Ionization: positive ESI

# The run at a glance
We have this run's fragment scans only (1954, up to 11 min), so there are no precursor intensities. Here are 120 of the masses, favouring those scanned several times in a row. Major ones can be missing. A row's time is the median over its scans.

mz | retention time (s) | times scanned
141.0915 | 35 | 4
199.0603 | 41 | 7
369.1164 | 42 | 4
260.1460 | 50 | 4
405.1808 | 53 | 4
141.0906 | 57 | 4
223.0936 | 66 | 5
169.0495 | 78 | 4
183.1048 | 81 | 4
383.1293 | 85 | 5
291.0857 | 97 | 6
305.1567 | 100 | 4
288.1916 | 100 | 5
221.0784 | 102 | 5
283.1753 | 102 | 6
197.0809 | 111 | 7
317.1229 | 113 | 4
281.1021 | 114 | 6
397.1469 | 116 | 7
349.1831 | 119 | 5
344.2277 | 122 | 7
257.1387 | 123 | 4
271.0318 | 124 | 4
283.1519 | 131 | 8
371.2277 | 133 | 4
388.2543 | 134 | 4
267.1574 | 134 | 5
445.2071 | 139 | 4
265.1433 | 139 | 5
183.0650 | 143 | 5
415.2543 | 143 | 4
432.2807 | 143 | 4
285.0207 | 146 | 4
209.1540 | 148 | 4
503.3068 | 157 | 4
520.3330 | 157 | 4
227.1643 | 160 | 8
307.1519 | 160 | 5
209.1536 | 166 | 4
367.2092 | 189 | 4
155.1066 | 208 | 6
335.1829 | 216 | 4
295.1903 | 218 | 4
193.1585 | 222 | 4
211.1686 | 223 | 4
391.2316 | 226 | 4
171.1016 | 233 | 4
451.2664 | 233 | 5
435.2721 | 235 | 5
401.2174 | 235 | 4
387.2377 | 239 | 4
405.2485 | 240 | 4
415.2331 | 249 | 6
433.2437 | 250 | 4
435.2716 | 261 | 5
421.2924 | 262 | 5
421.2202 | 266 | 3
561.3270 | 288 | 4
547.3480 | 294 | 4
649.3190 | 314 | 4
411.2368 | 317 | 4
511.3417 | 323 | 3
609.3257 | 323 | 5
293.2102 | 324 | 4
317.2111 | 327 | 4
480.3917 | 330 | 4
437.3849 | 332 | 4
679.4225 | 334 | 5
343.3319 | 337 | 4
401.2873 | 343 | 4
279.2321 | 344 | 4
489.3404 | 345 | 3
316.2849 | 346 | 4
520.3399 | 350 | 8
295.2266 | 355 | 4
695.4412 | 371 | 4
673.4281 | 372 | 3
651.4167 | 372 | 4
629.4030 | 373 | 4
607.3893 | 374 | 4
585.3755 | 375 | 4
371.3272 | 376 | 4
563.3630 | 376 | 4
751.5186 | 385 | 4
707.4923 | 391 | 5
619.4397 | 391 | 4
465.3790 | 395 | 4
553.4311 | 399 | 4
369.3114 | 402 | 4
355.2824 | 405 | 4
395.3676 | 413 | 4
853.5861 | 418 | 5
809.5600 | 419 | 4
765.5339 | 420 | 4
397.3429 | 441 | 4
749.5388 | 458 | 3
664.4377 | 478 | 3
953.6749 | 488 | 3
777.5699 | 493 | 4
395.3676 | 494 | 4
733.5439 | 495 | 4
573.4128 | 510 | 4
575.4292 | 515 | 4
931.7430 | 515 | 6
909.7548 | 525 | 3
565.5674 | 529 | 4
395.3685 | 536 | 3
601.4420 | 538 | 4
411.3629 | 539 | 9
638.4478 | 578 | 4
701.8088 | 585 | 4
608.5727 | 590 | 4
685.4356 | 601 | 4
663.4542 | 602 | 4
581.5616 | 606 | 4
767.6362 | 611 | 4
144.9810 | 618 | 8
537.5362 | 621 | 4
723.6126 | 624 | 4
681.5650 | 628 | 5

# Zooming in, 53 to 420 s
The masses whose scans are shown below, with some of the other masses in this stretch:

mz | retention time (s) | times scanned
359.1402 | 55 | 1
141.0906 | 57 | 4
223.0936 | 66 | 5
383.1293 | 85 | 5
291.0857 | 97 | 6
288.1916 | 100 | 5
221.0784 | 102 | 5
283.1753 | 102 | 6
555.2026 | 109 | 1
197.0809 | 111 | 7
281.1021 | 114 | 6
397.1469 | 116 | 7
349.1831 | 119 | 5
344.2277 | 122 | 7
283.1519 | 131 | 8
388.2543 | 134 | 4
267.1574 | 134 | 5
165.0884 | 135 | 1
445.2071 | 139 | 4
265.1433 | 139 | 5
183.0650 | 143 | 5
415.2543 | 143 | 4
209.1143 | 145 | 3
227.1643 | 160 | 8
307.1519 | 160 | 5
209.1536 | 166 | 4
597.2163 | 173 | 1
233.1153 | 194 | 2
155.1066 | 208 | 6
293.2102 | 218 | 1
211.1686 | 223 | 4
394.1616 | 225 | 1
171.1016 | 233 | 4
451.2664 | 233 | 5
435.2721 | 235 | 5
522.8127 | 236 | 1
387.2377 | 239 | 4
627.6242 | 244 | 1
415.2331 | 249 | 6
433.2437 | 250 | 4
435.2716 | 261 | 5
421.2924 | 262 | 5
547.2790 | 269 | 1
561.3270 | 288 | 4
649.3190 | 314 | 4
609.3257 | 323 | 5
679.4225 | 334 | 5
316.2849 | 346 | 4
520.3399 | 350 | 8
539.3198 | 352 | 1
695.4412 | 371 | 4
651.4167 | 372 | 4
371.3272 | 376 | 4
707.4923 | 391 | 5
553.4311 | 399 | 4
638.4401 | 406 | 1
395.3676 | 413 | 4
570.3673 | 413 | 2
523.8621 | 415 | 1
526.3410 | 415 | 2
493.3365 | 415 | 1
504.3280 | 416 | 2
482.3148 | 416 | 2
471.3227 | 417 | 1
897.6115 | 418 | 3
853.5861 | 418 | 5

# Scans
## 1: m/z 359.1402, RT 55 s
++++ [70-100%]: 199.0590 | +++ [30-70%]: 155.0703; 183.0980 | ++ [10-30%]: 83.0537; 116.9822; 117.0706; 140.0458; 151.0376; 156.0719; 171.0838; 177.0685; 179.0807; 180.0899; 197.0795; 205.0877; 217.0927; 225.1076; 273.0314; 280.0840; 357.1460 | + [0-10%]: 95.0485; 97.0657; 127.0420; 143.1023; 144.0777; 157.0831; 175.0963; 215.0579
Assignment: By mass alone: 155.0703 C8H11O3+, 117.0706 C9H9+.

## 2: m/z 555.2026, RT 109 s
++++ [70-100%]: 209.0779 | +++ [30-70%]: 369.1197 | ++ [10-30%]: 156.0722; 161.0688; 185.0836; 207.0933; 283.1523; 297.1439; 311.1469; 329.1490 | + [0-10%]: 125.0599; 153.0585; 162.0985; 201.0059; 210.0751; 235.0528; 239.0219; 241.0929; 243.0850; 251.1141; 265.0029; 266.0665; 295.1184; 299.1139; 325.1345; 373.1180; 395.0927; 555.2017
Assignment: By mass alone: 125.0599 C7H9O2+.

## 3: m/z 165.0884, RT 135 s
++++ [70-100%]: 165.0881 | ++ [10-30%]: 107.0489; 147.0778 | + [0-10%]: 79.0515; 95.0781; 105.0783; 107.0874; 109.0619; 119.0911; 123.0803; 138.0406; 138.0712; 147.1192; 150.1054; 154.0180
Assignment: C8H14NaO2+; most likely C8H14O2 as [M+Na]+. No structure assigned.

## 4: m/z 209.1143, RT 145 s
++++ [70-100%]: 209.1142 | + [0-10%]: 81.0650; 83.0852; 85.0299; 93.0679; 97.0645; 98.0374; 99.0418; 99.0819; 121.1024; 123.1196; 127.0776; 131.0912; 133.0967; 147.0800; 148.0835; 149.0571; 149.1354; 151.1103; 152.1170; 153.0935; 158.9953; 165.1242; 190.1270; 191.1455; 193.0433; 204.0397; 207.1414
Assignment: Best ion formula, uncertain: C10H18NaO3+. This scan alone may not settle the call.

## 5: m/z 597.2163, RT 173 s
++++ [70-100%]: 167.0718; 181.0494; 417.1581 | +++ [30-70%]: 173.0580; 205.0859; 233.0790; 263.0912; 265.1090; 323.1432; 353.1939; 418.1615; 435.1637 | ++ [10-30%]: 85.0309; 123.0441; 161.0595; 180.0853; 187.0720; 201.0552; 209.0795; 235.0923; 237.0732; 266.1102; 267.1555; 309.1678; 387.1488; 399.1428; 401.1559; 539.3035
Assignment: Best ion formula, uncertain: C28H37O14+.

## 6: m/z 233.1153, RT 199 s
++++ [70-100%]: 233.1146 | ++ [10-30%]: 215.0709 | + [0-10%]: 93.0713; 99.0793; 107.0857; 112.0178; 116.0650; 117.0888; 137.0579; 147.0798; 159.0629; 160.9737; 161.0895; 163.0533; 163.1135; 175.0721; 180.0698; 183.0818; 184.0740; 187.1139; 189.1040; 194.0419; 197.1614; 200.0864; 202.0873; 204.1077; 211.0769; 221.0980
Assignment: By mass alone: 107.0857 C8H11+.

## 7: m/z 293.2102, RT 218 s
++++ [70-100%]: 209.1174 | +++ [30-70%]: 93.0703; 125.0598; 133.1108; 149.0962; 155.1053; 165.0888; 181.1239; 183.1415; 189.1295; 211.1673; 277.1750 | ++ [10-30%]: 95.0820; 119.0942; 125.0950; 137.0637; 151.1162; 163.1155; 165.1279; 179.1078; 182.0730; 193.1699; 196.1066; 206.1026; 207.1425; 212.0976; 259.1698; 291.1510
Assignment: Ion formula C18H29O3+; adduct and structure open. This scan alone may not settle the call.

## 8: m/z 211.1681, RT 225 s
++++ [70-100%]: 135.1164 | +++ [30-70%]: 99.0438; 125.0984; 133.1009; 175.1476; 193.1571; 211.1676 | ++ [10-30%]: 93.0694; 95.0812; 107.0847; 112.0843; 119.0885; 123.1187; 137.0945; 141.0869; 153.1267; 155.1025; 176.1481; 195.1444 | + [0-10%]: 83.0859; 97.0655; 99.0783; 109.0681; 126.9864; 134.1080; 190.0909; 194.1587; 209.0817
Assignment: C13H23O2+; most likely C13H22O2 as [M+H]+. No structure assigned. This scan alone may not settle the call.
Assigned peaks: 211.1676 = C13H23O2+ (precursor); 175.1476 = C13H19+ (loss of 2 H2O); 153.1267 = C10H17O+ (loss of C3H6O); 135.1164 = C10H15+ (loss of C3H8O2); 133.1009 = C10H13+; 107.0847 = C8H11+; 99.0438 = C5H7O2+; 97.0655 = C6H9O+; 93.0694 = C7H9+; 83.0859 = C6H11+

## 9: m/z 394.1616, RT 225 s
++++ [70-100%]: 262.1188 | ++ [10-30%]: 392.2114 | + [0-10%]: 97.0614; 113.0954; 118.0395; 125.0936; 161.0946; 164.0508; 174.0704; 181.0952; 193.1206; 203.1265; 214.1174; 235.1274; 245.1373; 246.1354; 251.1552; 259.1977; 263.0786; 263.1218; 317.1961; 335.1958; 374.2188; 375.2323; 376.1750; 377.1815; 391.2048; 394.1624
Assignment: Best ion formula, uncertain: C18H24N3O7+. This scan alone may not settle the call.
Assigned peaks: 394.1624 = C18H24N3O7+ (precursor); 262.1188 = C13H16N3O3+; 251.1552 = C17H19N2+

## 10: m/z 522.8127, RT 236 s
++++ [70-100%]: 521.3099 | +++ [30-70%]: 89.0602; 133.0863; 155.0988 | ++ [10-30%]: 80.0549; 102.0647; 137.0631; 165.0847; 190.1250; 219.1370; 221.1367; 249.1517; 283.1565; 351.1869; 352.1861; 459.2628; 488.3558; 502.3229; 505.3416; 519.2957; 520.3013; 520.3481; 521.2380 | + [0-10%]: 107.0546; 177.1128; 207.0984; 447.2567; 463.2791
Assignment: By mass alone: 133.0863 C6H13O3+, 89.0602 C4H9O2+. Commonly read as 133.0863 (polyethylene glycol unit), 89.0602 (polyethylene glycol unit), though other structures fit.

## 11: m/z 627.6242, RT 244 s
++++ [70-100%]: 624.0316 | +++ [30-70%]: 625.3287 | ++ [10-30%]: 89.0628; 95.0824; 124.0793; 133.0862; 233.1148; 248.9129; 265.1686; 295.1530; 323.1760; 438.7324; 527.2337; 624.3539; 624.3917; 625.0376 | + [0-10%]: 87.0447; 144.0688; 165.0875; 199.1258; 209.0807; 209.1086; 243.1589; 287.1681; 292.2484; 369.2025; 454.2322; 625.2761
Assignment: By mass alone: 133.0862 C6H13O3+, 87.0447 C4H7O2+. Commonly read as 133.0862 (polyethylene glycol unit), though other structures fit.

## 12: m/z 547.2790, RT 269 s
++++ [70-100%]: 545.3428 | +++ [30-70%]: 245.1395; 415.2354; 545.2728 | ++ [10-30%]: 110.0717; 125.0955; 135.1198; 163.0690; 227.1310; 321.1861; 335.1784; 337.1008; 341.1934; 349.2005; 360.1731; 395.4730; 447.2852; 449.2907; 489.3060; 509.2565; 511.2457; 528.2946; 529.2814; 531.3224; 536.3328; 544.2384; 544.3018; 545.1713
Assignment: Losses from the precursor: C5H8O4 to 415.2354.

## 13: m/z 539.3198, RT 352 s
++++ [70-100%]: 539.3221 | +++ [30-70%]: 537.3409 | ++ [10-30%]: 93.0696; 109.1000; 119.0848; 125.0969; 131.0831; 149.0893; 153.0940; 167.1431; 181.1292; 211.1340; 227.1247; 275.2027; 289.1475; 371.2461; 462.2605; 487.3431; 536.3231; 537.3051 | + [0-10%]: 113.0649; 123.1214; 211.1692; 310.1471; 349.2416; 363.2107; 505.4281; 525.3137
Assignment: By mass alone: 167.1431 C11H19O+, 119.0848 C9H11+, 93.0696 C7H9+.

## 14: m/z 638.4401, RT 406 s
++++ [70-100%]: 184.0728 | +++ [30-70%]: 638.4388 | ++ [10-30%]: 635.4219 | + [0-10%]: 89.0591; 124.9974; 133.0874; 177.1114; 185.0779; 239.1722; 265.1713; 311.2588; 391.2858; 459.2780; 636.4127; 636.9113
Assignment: A weak lead: PS O-26:0, C32H64NO9P, [M+H]+.
Assigned peaks: 638.4388 = C32H65NO9P+ (precursor); 311.2588 = C19H35O3+; 184.0728 = C5H15NO4P+

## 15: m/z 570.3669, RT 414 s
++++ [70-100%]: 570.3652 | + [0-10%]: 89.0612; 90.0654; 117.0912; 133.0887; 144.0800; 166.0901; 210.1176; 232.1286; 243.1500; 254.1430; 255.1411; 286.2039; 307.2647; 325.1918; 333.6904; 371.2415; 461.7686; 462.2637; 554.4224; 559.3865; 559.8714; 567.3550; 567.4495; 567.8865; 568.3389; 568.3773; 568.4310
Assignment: By mass alone: 144.0800 C10H10N+, 117.0912 C6H13O2+.

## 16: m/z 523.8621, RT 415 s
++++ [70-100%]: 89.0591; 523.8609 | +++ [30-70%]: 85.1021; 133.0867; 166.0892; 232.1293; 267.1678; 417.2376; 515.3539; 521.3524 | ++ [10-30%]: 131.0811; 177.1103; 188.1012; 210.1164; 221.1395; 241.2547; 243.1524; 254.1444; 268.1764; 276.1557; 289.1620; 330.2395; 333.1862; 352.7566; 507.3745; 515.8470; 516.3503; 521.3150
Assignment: By mass alone: 131.0811 C5H11N2O2+, 89.0591 C4H9O2+. Commonly read as 89.0591 (polyethylene glycol unit), though other structures fit.

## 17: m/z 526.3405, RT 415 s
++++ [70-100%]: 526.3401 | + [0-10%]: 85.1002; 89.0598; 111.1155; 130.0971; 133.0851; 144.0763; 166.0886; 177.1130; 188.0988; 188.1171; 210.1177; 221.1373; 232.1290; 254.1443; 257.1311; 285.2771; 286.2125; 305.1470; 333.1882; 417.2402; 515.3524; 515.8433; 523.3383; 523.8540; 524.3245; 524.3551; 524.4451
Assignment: By mass alone: 144.0763 C5H10N3O2+, 130.0971 C5H12N3O+, 89.0598 C4H9O2+. Commonly read as 89.0598 (polyethylene glycol unit), though other structures fit.

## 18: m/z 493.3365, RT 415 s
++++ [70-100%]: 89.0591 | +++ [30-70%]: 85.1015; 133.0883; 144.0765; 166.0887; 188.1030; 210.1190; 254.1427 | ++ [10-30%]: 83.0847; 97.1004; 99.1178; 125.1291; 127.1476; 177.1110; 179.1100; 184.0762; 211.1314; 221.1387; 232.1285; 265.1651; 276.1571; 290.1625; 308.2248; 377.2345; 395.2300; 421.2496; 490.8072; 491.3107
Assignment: Best ion formula, uncertain: C25H49O9+. This scan alone may not settle the call.

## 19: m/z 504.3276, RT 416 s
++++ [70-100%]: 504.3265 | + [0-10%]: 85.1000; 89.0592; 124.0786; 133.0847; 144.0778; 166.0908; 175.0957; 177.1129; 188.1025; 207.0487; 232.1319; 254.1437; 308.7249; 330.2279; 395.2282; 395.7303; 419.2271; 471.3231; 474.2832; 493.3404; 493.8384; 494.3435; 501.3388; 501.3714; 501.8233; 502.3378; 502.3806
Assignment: By mass alone: 89.0592 C4H9O2+. Commonly read as 89.0592 (polyethylene glycol unit), though other structures fit.

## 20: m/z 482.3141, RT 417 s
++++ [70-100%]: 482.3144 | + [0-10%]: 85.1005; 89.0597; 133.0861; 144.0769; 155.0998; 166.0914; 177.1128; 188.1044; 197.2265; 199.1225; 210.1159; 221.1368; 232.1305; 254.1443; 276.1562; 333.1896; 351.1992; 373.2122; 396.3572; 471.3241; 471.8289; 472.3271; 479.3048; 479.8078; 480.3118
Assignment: By mass alone: 144.0769 C5H10N3O2+, 133.0861 C6H13O3+, 89.0597 C4H9O2+, 85.1005 C6H13+. Commonly read as 133.0861 (polyethylene glycol unit), 89.0597 (polyethylene glycol unit), though other structures fit.

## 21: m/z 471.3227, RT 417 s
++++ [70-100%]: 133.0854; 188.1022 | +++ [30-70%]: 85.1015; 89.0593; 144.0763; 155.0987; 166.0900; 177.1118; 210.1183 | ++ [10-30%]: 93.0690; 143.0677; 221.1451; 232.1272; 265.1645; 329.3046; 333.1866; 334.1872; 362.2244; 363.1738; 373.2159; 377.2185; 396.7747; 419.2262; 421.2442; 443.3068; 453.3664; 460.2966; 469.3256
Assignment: By mass alone: 144.0763 C5H10N3O2+, 89.0593 C4H9O2+, 85.1015 C6H13+. Commonly read as 89.0593 (polyethylene glycol unit), though other structures fit.

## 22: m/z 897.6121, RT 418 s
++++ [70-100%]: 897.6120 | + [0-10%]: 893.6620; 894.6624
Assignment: Best ion formula, uncertain: C44H90NaO16+. Another ion of the same compound would help confirm this.

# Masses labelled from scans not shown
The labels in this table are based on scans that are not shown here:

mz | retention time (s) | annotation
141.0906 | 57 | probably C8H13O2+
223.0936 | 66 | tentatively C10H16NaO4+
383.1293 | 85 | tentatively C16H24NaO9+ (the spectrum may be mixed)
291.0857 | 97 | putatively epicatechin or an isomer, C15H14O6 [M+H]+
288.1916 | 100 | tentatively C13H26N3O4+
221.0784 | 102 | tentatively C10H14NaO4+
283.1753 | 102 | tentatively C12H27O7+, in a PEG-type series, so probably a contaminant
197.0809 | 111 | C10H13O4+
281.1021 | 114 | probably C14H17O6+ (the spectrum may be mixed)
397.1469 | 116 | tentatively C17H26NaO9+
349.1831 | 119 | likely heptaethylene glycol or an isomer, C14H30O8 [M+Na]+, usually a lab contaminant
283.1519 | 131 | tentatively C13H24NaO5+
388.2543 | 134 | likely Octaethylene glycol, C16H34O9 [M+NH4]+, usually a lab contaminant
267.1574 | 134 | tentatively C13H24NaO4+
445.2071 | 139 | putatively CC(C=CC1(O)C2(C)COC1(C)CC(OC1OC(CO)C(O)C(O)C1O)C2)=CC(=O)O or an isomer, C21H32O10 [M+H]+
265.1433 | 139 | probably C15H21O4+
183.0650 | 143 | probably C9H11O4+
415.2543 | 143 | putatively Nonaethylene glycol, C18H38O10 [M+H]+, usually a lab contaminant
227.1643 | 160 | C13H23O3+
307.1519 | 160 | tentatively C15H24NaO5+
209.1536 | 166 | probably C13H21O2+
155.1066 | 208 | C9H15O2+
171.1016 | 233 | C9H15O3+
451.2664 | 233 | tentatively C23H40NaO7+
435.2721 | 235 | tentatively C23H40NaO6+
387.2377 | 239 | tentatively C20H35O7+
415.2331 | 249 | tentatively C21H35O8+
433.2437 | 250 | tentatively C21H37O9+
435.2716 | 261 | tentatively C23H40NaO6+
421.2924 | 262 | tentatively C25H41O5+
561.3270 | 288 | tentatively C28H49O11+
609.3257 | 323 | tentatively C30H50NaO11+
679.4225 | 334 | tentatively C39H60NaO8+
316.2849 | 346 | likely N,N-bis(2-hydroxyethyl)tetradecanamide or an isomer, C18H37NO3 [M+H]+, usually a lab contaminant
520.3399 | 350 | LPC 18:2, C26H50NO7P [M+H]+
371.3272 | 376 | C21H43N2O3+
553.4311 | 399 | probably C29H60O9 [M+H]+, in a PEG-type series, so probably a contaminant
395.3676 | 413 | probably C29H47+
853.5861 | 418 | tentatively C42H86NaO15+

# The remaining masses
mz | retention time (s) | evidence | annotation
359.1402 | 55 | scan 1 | unknown
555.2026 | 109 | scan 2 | unknown
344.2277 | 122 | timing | probably [M+NH4]+ of the molecule that gives 349.1831 (likely heptaethylene glycol or an isomer), usually a lab contaminant
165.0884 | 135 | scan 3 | probably C8H14O2 [M+Na]+
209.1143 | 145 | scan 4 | tentatively C10H18NaO3+
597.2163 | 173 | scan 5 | tentatively C28H37O14+
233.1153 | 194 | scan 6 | unknown
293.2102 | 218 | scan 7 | probably C18H29O3+
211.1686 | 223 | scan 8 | probably C13H22O2 [M+H]+
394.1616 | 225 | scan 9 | tentatively C18H24N3O7+
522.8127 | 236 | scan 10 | unknown
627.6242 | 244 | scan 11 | unknown
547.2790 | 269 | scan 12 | unknown
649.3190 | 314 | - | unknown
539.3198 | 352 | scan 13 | unknown
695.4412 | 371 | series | likely an ethoxylated polymer, one of a series with steps of C2H4O
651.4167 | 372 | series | likely an ethoxylated polymer, one of a series with steps of C2H4O
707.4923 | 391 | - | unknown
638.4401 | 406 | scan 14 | tentatively PS O-26:0, C32H64NO9P [M+H]+
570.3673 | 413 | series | likely an ethoxylated polymer, one of a series with steps of C2H4O
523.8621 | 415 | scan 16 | unknown
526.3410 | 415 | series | likely an ethoxylated polymer, one of a series with steps of C2H4O
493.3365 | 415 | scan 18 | tentatively C25H49O9+
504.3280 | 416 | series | likely an ethoxylated polymer, one of a series with steps of C2H4O
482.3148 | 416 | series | likely an ethoxylated polymer, one of a series with steps of C2H4O
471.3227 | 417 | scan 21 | unknown
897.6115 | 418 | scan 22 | tentatively C44H90NaO16+

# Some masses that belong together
- At 119 s, 2 masses probably come from one molecule, likely heptaethylene glycol or an isomer (C14H30O8), usually a lab contaminant: 349.1831 [M+Na]+ and 344.2277 [M+NH4]+.